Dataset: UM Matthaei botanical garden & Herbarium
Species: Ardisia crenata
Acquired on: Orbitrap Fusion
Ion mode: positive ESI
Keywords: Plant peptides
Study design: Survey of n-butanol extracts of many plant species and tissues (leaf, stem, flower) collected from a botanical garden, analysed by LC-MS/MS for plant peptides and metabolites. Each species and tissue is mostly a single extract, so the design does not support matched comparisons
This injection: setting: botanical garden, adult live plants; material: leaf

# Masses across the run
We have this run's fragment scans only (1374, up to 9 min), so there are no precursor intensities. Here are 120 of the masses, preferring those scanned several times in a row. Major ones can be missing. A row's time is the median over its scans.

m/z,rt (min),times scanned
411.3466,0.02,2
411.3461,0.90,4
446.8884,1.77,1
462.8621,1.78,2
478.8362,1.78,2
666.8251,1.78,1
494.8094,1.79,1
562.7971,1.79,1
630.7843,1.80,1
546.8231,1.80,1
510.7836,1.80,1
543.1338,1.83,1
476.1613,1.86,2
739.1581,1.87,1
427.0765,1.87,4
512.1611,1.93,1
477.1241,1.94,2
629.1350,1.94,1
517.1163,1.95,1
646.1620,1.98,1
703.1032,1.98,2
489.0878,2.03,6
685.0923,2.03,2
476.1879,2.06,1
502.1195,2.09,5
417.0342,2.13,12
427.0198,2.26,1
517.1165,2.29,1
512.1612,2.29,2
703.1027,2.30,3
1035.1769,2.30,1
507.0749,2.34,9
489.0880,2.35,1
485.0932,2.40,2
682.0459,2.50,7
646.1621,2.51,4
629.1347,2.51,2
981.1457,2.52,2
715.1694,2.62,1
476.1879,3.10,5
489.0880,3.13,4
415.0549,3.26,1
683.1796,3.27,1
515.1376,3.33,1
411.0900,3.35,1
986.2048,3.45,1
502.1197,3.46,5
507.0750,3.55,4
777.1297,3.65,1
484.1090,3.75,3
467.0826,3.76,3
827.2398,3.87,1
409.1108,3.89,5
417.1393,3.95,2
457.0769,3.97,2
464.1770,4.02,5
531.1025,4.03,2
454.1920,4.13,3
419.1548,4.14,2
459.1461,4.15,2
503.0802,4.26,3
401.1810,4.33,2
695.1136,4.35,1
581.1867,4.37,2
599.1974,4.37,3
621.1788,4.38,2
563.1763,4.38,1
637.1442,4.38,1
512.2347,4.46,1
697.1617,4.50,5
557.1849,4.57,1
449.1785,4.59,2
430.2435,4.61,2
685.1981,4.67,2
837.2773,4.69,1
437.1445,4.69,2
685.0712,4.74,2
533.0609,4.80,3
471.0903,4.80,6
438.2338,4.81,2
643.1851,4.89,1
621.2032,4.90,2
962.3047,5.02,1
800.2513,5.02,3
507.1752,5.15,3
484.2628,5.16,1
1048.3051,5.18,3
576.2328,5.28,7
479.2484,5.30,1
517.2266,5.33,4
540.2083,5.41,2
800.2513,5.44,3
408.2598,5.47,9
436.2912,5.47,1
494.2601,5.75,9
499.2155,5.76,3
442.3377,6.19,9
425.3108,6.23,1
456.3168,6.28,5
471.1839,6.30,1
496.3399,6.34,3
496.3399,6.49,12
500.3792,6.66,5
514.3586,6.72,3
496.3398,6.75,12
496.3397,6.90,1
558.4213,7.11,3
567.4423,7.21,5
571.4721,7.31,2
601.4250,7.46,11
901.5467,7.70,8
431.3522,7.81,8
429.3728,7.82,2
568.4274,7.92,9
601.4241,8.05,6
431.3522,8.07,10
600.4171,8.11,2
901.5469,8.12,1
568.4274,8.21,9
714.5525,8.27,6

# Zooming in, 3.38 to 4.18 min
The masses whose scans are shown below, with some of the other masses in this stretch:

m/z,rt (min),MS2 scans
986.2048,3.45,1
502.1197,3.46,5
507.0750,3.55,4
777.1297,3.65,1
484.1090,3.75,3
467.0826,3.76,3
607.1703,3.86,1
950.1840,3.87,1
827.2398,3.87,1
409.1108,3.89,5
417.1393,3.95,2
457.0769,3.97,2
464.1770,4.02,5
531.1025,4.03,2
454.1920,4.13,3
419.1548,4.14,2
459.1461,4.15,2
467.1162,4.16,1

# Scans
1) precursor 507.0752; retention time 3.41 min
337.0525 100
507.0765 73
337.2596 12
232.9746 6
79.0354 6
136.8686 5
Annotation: Ion formula probably C20H20NaO14+. Estimated probability 0.82.
Possible structures for C20H20O14 [M+Na]+ (probability): O=C(O)c1cc(O)c(O)c(OC2OC(COC(=O)c3cc(O)c(O)c(O)c3)C(O)C(O)C2O)c1 (0.12) | O=C(O)c1cc(O)c(OC2OC(COC(=O)c3cc(O)c(O)c(O)c3)C(O)C(O)C2O)c(O)c1 (0.04) | something else (0.84)
Assigned peaks: 337.0525 C13H14NaO9+ | 507.0765 C20H20NaO14+ (precursor)

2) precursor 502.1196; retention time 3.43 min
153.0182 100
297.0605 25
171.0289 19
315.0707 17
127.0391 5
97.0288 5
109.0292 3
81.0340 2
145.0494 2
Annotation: C20H20O14, seen as [M+NH4]+. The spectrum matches [3,4,5-trihydroxy-6-(3,4,5-trihydroxybenzoyl)oxyoxan-2-yl]methyl 3,4,5-trihydroxybenzoate, O=C(OCC1OC(OC(=O)c2cc(O)c(O)c(O)c2)C(O)C(O)C1O)c1cc(O)c(O)c(O)c1 (MSI level 2). No standard was run, so an isomer is possible.
Assigned peaks: 81.0340 C5H5O+ | 97.0288 C5H5O2+ | 109.0292 C6H5O2+ | 127.0391 C6H7O3+ | 145.0494 C6H9O4+ | 153.0182 C7H5O4+ | 171.0289 C7H7O5+ | 297.0605 C13H13O8+ | 315.0707 C13H15O9+

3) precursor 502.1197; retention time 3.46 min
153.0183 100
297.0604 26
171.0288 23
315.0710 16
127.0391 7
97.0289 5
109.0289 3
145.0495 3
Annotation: Level 2: [3,4,5-trihydroxy-6-(3,4,5-trihydroxybenzoyl)oxyoxan-2-yl]methyl 3,4,5-trihydroxybenzoate | C20H20O14 | [M+NH4]+ | O=C(OCC1OC(OC(=O)c2cc(O)c(O)c(O)c2)C(O)C(O)C1O)c1cc(O)c(O)c(O)c1 Regioisomers cannot be ruled out by MS2.
Assigned peaks: 97.0289 C5H5O2+ | 109.0289 C6H5O2+ | 127.0391 C6H7O3+ | 145.0495 C6H9O4+ | 153.0183 C7H5O4+ | 171.0288 C7H7O5+ | 297.0604 C13H13O8+ | 315.0710 C13H15O9+

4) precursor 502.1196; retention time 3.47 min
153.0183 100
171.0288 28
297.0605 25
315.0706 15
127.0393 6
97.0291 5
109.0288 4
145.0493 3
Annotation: [M+NH4]+ of [3,4,5-trihydroxy-6-(3,4,5-trihydroxybenzoyl)oxyoxan-2-yl]methyl 3,4,5-trihydroxybenzoate (C20H20O14); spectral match. c1(O)cc(C(=O)OCC2OC(OC(=O)c3cc(O)c(O)c(O)c3)C(O)C(O)C2O)cc(O)c1O No standard was run, so an isomer is possible.
Assigned peaks: 97.0291 C5H5O2+ | 109.0288 C6H5O2+ | 127.0393 C6H7O3+ | 145.0493 C6H9O4+ | 153.0183 C7H5O4+ | 171.0288 C7H7O5+ | 297.0605 C13H13O8+ | 315.0706 C13H15O9+

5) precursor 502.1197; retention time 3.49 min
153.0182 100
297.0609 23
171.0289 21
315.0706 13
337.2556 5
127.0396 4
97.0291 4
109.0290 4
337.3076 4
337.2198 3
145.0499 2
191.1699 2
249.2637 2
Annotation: C20H20O14, seen as [M+NH4]+. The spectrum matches [3,4,5-trihydroxy-6-(3,4,5-trihydroxybenzoyl)oxyoxan-2-yl]methyl 3,4,5-trihydroxybenzoate, O=C(OCC1OC(OC(=O)c2cc(O)c(O)c(O)c2)C(O)C(O)C1O)c1cc(O)c(O)c(O)c1 (MSI level 2). Isomers are not excluded.
Assigned peaks: 97.0291 C5H5O2+ | 109.0290 C6H5O2+ | 127.0396 C6H7O3+ | 145.0499 C6H9O4+ | 153.0182 C7H5O4+ | 171.0289 C7H7O5+ | 297.0609 C13H13O8+ | 315.0706 C13H15O9+

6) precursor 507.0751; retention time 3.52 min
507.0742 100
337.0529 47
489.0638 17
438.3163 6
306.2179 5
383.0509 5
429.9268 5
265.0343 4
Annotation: Likely formula C20H20O14 ([M+Na]+, ion C20H20NaO14+). Estimated probability 0.97.
Possible structures for C20H20O14 [M+Na]+ (probability): O=CC(O)(COC(=O)c1cc(O)c(O)c(O)c1)C(O)C(O)COC(=O)c1cc(O)c(O)c(O)c1 (0.05) | O=CC(OC(=O)c1cc(O)c(O)c(O)c1)C(O)C(O)C(O)COC(=O)c1cc(O)c(O)c(O)c1 (0.03) | O=C(OCC(O)C(O)C(OC(=O)c1cc(O)c(O)c(O)c1)C(=O)CO)c1cc(O)c(O)c(O)c1 (0.03) | Hamamelitannin, O=C(OCC1OC(O)C(O)(COC(=O)c2cc(O)c(O)c(O)c2)C1O)c1cc(O)c(O)c(O)c1 (0.03) | something else (0.86)
Assigned peaks: 265.0343 C12H9O7+ | 337.0529 C13H14NaO9+ | 489.0638 C20H18NaO13+ loss of H2O | 507.0742 C20H20NaO14+ (precursor)

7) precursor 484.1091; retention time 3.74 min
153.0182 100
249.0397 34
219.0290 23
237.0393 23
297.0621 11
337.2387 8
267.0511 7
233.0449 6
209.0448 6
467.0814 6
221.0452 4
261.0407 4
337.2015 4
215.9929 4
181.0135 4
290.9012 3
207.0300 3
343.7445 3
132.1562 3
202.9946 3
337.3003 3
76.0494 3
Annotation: Likely formula C20H18O13 ([M+NH4]+, ion C20H22NO13+). Estimated probability 0.94.
Possible structures for C20H18O13 [M+NH4]+ (probability): O=C(OC1C(O)C(CO)OC2c3c(cc(O)c(O)c3O)C(=O)OC21)c1cc(O)c(O)c(O)c1 (0.50) | O=C(OC1C(CO)OC2c3c(cc(O)c(O)c3O)C(=O)OC2C1O)c1cc(O)c(O)c(O)c1 (in silico) (0.03) | something else (0.47)
Assigned peaks: 153.0182 C7H5O4+ | 209.0448 C10H9O5+ | 219.0290 C11H7O5+ | 221.0452 C11H9O5+ | 233.0449 C12H9O5+ | 237.0393 C11H9O6+ | 249.0397 C12H9O6+ | 261.0407 C13H9O6+ | 267.0511 C12H11O7+ | 297.0621 C13H13O8+ | 467.0814 C20H19O13+ loss of NH3

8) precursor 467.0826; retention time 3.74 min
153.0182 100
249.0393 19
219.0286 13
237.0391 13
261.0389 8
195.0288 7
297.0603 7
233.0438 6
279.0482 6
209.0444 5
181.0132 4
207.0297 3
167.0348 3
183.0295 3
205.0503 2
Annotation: Elutes with scan 7, and together they fit one molecule, C20H18O13, as [M+NH4]+ there and [M+H]+ here. That would make the ion C20H19O13+.
Assigned peaks: 153.0182 C7H5O4+ | 181.0132 C8H5O5+ | 195.0288 C9H7O5+ | 209.0444 C10H9O5+ | 219.0286 C11H7O5+ | 233.0438 C12H9O5+ | 237.0391 C11H9O6+ | 249.0393 C12H9O6+ | 261.0389 C13H9O6+ | 297.0603 C13H13O8+

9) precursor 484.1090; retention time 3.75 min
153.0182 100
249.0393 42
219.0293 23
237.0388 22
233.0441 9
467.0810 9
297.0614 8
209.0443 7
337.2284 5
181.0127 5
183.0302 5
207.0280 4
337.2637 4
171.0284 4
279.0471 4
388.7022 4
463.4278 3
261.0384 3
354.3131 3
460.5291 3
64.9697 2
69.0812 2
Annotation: Likely formula C20H18O13 ([M+NH4]+, ion C20H22NO13+). Estimated probability 0.95.
Possible structures for C20H18O13 [M+NH4]+ (probability): O=C(OC1C(O)C(CO)OC2c3c(cc(O)c(O)c3O)C(=O)OC21)c1cc(O)c(O)c(O)c1 (0.50) | O=C(OC1C(CO)OC2c3c(cc(O)c(O)c3O)C(=O)OC2C1O)c1cc(O)c(O)c(O)c1 (in silico) (0.03) | something else (0.47)
Assigned peaks: 153.0182 C7H5O4+ | 181.0127 C8H5O5+ | 207.0280 C10H7O5+ | 209.0443 C10H9O5+ | 219.0293 C11H7O5+ | 233.0441 C12H9O5+ | 237.0388 C11H9O6+ | 249.0393 C12H9O6+ | 297.0614 C13H13O8+ | 467.0810 C20H19O13+ loss of NH3

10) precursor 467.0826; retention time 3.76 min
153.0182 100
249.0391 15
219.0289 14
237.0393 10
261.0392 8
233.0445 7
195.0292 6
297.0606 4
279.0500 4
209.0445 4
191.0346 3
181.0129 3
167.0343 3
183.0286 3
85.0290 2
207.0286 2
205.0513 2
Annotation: Comes out with scan 7, and the two masses fit one molecule, C20H18O13, as [M+NH4]+ there and [M+H]+ here. The ion is then C20H19O13+.
Assigned peaks: 153.0182 C7H5O4+ | 195.0292 C9H7O5+ | 219.0289 C11H7O5+ | 233.0445 C12H9O5+ | 237.0393 C11H9O6+ | 249.0391 C12H9O6+ | 261.0392 C13H9O6+ | 297.0606 C13H13O8+

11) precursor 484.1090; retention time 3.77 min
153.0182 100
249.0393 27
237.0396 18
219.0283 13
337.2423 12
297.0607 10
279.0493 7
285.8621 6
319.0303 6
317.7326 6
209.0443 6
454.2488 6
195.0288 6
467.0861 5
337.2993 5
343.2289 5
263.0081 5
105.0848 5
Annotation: Likely formula C20H18O13 ([M+NH4]+, ion C20H22NO13+). Estimated probability 0.92.
Possible structures for C20H18O13 [M+NH4]+ (probability): O=C(OC1C(O)C(CO)OC2c3c(cc(O)c(O)c3O)C(=O)OC21)c1cc(O)c(O)c(O)c1 (0.50) | O=C(OC1C(CO)OC2c3c(cc(O)c(O)c3O)C(=O)OC2C1O)c1cc(O)c(O)c(O)c1 (in silico) (0.03) | something else (0.47)
Assigned peaks: 153.0182 C7H5O4+ | 195.0288 C9H7O5+ | 209.0443 C10H9O5+ | 219.0283 C11H7O5+ | 237.0396 C11H9O6+ | 249.0393 C12H9O6+ | 279.0493 C13H11O7+ | 297.0607 C13H13O8+ | 319.0303 C11H11O11+

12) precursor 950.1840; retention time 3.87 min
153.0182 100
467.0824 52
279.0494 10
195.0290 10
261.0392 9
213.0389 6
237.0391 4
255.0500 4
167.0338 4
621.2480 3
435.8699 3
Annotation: Ion formula C40H40NO26+; adduct and structure open. This ion alone may not settle the call. Estimated probability 0.91.
Assigned peaks: 153.0182 C7H5O4+ | 195.0290 C9H7O5+ | 213.0389 C9H9O6+ | 237.0391 C11H9O6+ | 261.0392 C13H9O6+ | 279.0494 C13H11O7+ | 467.0824 C20H19O13+

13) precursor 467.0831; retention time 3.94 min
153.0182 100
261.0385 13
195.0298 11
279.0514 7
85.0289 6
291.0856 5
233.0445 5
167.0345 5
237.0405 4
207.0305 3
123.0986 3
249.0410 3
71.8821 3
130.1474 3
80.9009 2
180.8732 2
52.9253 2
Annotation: This mass peaks at the same time as that of scan 7, and the two masses fit one molecule, C20H18O13, as [M+NH4]+ there and [M+H]+ here. So this ion is probably C20H19O13+.
Possible structures (probability): O=C(c1cc(O)c(O)c(O)c1)C1(O)C(O)OC(CO)C(O)C1(O)C(=O)c1cc(O)c(O)c(O)c1 as [M+H-H2O]+ (0.13) | O=C(OCC1OC2c3c(cc(O)c(O)c3O)C(=O)OC2C(O)C1O)c1cc(O)c(O)c(O)c1 as [M+H]+ (0.10) | O=C(OCC1OC(O)(C(=O)c2cc(O)c(O)c(O)c2)C(O)C(O)C1O)c1cc(O)c(O)c(O)c1 as [M+H-H2O]+ (0.05) | O=C(OC1C(O)C(CO)OC2c3c(cc(O)c(O)c3O)C(=O)OC21)c1cc(O)c(O)c(O)c1 as [M+H]+ (0.05) | O=C(c1cc(O)c(O)c(O)c1)C1(O)OC(CO)C(O)C(O)C1(O)C(=O)c1cc(O)c(O)c(O)c1 as [M+H-H2O]+ (0.04) | something else (0.63)
Assigned peaks: 85.0289 C4H5O2+ | 153.0182 C7H5O4+ | 167.0345 C8H7O4+ | 195.0298 C9H7O5+ | 233.0445 C12H9O5+ | 261.0385 C13H9O6+ | 279.0514 C13H11O7+ | 291.0856 C15H15O6+

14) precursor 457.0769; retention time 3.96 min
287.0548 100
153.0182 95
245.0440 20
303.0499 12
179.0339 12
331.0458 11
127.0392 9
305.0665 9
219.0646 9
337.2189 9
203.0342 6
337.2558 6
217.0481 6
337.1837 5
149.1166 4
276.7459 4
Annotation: Ion formula C22H17O11+; adduct and structure open. Estimated probability 0.98.
Assigned peaks: 127.0392 C6H7O3+ | 153.0182 C7H5O4+ | 179.0339 C9H7O4+ | 203.0342 C11H7O4+ | 219.0646 C12H11O4+ | 245.0440 C13H9O5+ | 287.0548 C15H11O6+ | 303.0499 C15H11O7+ | 305.0665 C15H13O7+ | 331.0458 C16H11O8+

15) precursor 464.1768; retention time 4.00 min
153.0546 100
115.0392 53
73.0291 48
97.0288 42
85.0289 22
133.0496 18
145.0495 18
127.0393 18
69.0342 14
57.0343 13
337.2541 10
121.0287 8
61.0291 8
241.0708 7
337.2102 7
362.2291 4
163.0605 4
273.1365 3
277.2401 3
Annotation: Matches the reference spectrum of Gaultherin. Formula C19H26O12, ion [M+NH4]+, structure COC(=O)c1ccccc1OC1OC(COC2OCC(O)C(O)C2O)C(O)C(O)C1O. A positional isomer or stereoisomer could give the same spectrum.
Assigned peaks: 57.0343 C3H5O+ | 61.0291 C2H5O2+ | 69.0342 C4H5O+ | 73.0291 C3H5O2+ | 85.0289 C4H5O2+ | 97.0288 C5H5O2+ | 115.0392 C5H7O3+ | 121.0287 C7H5O2+ | 127.0393 C6H7O3+ | 133.0496 C5H9O4+ | 145.0495 C6H9O4+ | 153.0546 C8H9O3+ | 241.0708 C11H13O6+

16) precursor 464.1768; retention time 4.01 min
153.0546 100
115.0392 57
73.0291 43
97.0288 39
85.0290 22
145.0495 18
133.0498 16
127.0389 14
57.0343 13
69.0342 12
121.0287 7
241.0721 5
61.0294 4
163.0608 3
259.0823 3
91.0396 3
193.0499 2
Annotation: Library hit: Gaultherin; C19H26O12; [M+NH4]+; COC(=O)c1ccccc1OC1OC(COC2OCC(O)C(O)C2O)C(O)C(O)C1O. A positional isomer or stereoisomer could give the same spectrum.
Assigned peaks: 57.0343 C3H5O+ | 61.0294 C2H5O2+ | 69.0342 C4H5O+ | 73.0291 C3H5O2+ | 85.0290 C4H5O2+ | 91.0396 C3H7O3+ | 97.0288 C5H5O2+ | 115.0392 C5H7O3+ | 121.0287 C7H5O2+ | 127.0389 C6H7O3+ | 133.0498 C5H9O4+ | 145.0495 C6H9O4+ | 153.0546 C8H9O3+ | 163.0608 C6H11O5+ | 193.0499 C10H9O4+ | 241.0721 C11H13O6+ | 259.0823 C11H15O7+

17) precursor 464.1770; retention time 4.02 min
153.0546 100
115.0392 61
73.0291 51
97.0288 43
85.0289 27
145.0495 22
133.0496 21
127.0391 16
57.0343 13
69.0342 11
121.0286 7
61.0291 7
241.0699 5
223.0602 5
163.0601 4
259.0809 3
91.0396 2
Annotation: Neutral formula C19H26O12 ([M+NH4]+); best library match Gaultherin, SMILES COC(=O)c1ccccc1OC1OC(COC2OCC(O)C(O)C2O)C(O)C(O)C1O. A positional isomer or stereoisomer could give the same spectrum.
Assigned peaks: 57.0343 C3H5O+ | 61.0291 C2H5O2+ | 69.0342 C4H5O+ | 73.0291 C3H5O2+ | 85.0289 C4H5O2+ | 91.0396 C3H7O3+ | 97.0288 C5H5O2+ | 115.0392 C5H7O3+ | 121.0286 C7H5O2+ | 127.0391 C6H7O3+ | 133.0496 C5H9O4+ | 145.0495 C6H9O4+ | 153.0546 C8H9O3+ | 163.0601 C6H11O5+ | 223.0602 C11H11O5+ | 241.0699 C11H13O6+ | 259.0809 C11H15O7+

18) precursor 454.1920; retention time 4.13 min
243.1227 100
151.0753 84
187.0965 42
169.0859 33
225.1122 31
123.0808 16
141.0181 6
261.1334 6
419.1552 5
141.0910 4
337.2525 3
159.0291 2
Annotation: Likely formula C18H28O12 ([M+NH4]+, ion C18H32NO12+). Estimated probability 0.99.
Assigned peaks: 123.0808 C8H11O+ | 141.0181 C6H5O4+ | 141.0910 C8H13O2+ | 151.0753 C9H11O2+ | 169.0859 C9H13O3+ | 187.0965 C9H15O4+ | 225.1122 C12H17O4+ | 243.1227 C12H19O5+ | 261.1334 C12H21O6+ | 419.1552 C18H27O11+ loss of H2O + NH3

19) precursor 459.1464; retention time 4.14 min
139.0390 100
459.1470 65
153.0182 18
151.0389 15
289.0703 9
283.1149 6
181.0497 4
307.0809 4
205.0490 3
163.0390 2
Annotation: Elutes with scan 18, and together they fit one molecule, C18H28O12, as [M+NH4]+ there and [M+Na]+ here. The ion is then C18H28NaO12+.
Assigned peaks: 139.0390 C7H7O3+ | 151.0389 C8H7O3+ | 153.0182 C7H5O4+ | 181.0497 C9H9O4+ | 283.1149 C12H20NaO6+ | 289.0703 C15H13O6+ | 307.0809 C15H15O7+ | 459.1470 C18H28NaO12+ (precursor)

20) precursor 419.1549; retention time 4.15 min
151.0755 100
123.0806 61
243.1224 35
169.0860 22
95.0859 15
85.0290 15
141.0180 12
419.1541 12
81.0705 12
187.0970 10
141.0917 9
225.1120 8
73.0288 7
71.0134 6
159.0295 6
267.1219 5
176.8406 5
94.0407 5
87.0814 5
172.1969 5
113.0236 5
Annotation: Elutes with scan 18, and together they fit one molecule, C18H28O12, as [M+NH4]+ there and [M+H-H2O]+ here. That would make the ion C18H27O11+.
Assigned peaks: 71.0134 C3H3O2+ | 73.0288 C3H5O2+ | 81.0705 C6H9+ | 85.0290 C4H5O2+ | 87.0814 C5H11O+ | 95.0859 C7H11+ | 113.0236 C5H5O3+ | 123.0806 C8H11O+ | 141.0180 C6H5O4+ | 141.0917 C8H13O2+ | 151.0755 C9H11O2+ | 159.0295 C6H7O5+ | 169.0860 C9H13O3+ | 187.0970 C9H15O4+ | 225.1120 C12H17O4+ | 243.1224 C12H19O5+ | 267.1219 C14H19O5+ | 419.1541 C18H27O11+ (precursor)

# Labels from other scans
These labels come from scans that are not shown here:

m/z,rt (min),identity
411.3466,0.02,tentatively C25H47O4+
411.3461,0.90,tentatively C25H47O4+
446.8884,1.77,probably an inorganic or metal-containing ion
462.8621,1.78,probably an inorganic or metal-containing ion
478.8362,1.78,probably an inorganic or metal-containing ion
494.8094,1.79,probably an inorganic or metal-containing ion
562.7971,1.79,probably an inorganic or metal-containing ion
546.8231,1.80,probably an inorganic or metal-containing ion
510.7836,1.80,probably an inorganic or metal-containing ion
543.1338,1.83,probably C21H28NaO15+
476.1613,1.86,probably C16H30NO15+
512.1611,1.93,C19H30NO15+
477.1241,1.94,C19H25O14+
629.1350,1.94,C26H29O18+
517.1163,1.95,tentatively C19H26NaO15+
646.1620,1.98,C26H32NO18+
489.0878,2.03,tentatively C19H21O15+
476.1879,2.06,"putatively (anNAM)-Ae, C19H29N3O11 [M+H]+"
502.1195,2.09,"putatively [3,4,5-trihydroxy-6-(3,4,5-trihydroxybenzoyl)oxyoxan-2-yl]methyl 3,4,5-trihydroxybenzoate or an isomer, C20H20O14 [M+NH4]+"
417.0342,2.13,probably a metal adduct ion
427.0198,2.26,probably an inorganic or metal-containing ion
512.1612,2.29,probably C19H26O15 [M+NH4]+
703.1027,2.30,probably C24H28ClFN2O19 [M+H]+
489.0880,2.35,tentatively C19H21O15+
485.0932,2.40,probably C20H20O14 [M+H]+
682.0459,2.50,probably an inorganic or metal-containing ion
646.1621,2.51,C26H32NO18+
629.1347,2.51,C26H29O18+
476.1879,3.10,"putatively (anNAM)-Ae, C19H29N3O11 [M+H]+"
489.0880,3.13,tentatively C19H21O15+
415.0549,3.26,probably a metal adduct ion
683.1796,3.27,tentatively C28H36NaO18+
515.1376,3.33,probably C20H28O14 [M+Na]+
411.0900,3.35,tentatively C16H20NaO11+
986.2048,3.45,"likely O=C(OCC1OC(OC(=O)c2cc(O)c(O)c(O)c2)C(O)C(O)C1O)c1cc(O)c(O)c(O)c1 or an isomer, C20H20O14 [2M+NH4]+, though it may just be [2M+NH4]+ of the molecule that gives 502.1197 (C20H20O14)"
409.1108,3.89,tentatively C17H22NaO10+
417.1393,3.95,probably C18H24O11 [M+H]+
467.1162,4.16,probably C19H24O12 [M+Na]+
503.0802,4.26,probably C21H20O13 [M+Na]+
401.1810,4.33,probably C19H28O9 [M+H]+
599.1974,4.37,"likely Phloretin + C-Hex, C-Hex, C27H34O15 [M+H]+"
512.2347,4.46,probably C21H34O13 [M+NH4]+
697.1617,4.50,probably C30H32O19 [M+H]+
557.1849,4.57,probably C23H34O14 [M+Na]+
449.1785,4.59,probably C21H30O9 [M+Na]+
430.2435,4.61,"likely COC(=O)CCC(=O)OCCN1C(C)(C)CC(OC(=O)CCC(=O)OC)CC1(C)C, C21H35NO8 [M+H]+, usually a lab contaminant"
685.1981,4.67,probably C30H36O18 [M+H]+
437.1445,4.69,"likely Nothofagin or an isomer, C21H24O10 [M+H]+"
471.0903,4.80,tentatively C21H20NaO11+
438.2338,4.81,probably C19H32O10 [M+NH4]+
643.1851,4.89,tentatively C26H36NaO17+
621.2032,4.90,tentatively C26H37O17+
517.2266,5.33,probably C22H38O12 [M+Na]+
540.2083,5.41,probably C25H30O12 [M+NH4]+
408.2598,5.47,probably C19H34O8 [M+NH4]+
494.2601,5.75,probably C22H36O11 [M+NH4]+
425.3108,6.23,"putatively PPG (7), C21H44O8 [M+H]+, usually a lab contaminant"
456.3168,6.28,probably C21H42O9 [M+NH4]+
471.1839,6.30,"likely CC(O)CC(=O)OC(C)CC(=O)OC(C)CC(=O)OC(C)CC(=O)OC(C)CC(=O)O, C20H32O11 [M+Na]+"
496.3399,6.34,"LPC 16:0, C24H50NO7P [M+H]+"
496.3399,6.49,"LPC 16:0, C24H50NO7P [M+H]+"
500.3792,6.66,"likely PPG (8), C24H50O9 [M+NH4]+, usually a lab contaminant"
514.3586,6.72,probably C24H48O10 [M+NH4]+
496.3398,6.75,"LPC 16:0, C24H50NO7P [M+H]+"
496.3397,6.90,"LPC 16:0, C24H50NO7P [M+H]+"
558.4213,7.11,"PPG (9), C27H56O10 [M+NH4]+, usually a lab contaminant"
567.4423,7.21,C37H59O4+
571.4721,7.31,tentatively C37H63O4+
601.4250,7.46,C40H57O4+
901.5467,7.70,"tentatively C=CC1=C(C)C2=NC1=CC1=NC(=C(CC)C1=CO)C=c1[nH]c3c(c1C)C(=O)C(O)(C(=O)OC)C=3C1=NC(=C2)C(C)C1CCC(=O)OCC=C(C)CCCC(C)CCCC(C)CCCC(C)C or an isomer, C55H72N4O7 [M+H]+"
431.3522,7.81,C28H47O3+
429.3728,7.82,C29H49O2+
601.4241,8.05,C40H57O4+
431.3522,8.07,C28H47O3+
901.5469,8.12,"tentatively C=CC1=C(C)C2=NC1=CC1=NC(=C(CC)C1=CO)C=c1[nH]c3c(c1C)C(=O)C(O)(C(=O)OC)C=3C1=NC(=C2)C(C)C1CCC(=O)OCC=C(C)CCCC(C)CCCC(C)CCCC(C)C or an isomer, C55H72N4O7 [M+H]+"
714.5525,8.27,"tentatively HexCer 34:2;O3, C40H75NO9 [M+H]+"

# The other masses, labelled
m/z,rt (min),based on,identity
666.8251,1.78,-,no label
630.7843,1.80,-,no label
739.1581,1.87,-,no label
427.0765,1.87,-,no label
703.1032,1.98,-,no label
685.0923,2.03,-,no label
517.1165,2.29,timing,probably [M+Na]+ of the molecule that gives 512.1612 (C19H26O15)
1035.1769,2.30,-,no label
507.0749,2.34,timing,probably [M+Na]+ of the molecule that gives 485.0932 (C20H20O14)
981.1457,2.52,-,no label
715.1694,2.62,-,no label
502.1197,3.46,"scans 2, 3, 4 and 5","putatively [3,4,5-trihydroxy-6-(3,4,5-trihydroxybenzoyl)oxyoxan-2-yl]methyl 3,4,5-trihydroxybenzoate or an isomer, C20H20O14 [M+NH4]+"
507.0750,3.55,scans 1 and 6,probably C20H20O14 [M+Na]+
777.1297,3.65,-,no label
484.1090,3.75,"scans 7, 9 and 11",probably C20H18O13 [M+NH4]+
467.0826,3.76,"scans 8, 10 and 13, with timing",probably [M+H]+ of the molecule that gives 484.1090 (C20H18O13)
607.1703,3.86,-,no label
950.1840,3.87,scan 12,probably C40H40NO26+
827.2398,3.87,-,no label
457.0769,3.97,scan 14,C22H17O11+
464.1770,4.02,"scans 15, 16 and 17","putatively Gaultherin or an isomer, C19H26O12 [M+NH4]+"
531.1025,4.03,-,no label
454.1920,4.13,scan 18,probably C18H28O12 [M+NH4]+
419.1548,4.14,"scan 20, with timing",probably [M+H-H2O]+ of the molecule that gives 454.1920 (C18H28O12)
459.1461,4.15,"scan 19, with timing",probably [M+Na]+ of the molecule that gives 454.1920 (C18H28O12)
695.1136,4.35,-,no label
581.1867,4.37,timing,"probably [M+H-H2O]+ of the molecule that gives 599.1974 (likely Phloretin + C-Hex, C-Hex)"
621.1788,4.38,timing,"probably [M+Na]+ of the molecule that gives 599.1974 (likely Phloretin + C-Hex, C-Hex)"
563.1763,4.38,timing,"probably [M+H-2H2O]+ of the molecule that gives 599.1974 (likely Phloretin + C-Hex, C-Hex)"
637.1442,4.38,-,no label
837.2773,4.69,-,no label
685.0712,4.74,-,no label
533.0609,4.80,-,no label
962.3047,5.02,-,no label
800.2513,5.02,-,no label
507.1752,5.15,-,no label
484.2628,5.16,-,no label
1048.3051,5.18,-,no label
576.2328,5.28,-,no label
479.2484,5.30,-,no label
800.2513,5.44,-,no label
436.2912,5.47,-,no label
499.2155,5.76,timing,probably [M+Na]+ of the molecule that gives 494.2601 (C22H36O11)
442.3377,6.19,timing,"probably [M+NH4]+ of the molecule that gives 425.3108 (putatively PPG (7)), usually a lab contaminant"
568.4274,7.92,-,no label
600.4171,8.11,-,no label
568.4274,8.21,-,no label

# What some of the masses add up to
- At 2.29 min, 2 masses probably come from one molecule, C19H26O15: 512.1612 [M+NH4]+ and 517.1165 [M+Na]+.
- At 2.40 min, 2 masses probably come from one molecule, C20H20O14: 485.0932 [M+H]+ and 507.0749 [M+Na]+.
- At 3.75 min, 2 masses probably come from one molecule, C20H18O13: 484.1090 [M+NH4]+ and 467.0826 [M+H]+.
- At 4.13 min, 3 masses probably come from one molecule, C18H28O12: 454.1920 [M+NH4]+, 459.1461 [M+Na]+ and 419.1548 [M+H-H2O]+.
- At 4.37 min, 4 masses probably come from one molecule, likely Phloretin + C-Hex, C-Hex (C27H34O15): 599.1974 [M+H]+, 621.1788 [M+Na]+, 581.1867 [M+H-H2O]+ and 563.1763 [M+H-2H2O]+.
- At 5.75 min, 2 masses probably come from one molecule, C22H36O11: 494.2601 [M+NH4]+ and 499.2155 [M+Na]+.
- At 6.23 min, 2 masses probably come from one molecule, putatively PPG (7) (C21H44O8), usually a lab contaminant: 425.3108 [M+H]+ and 442.3377 [M+NH4]+.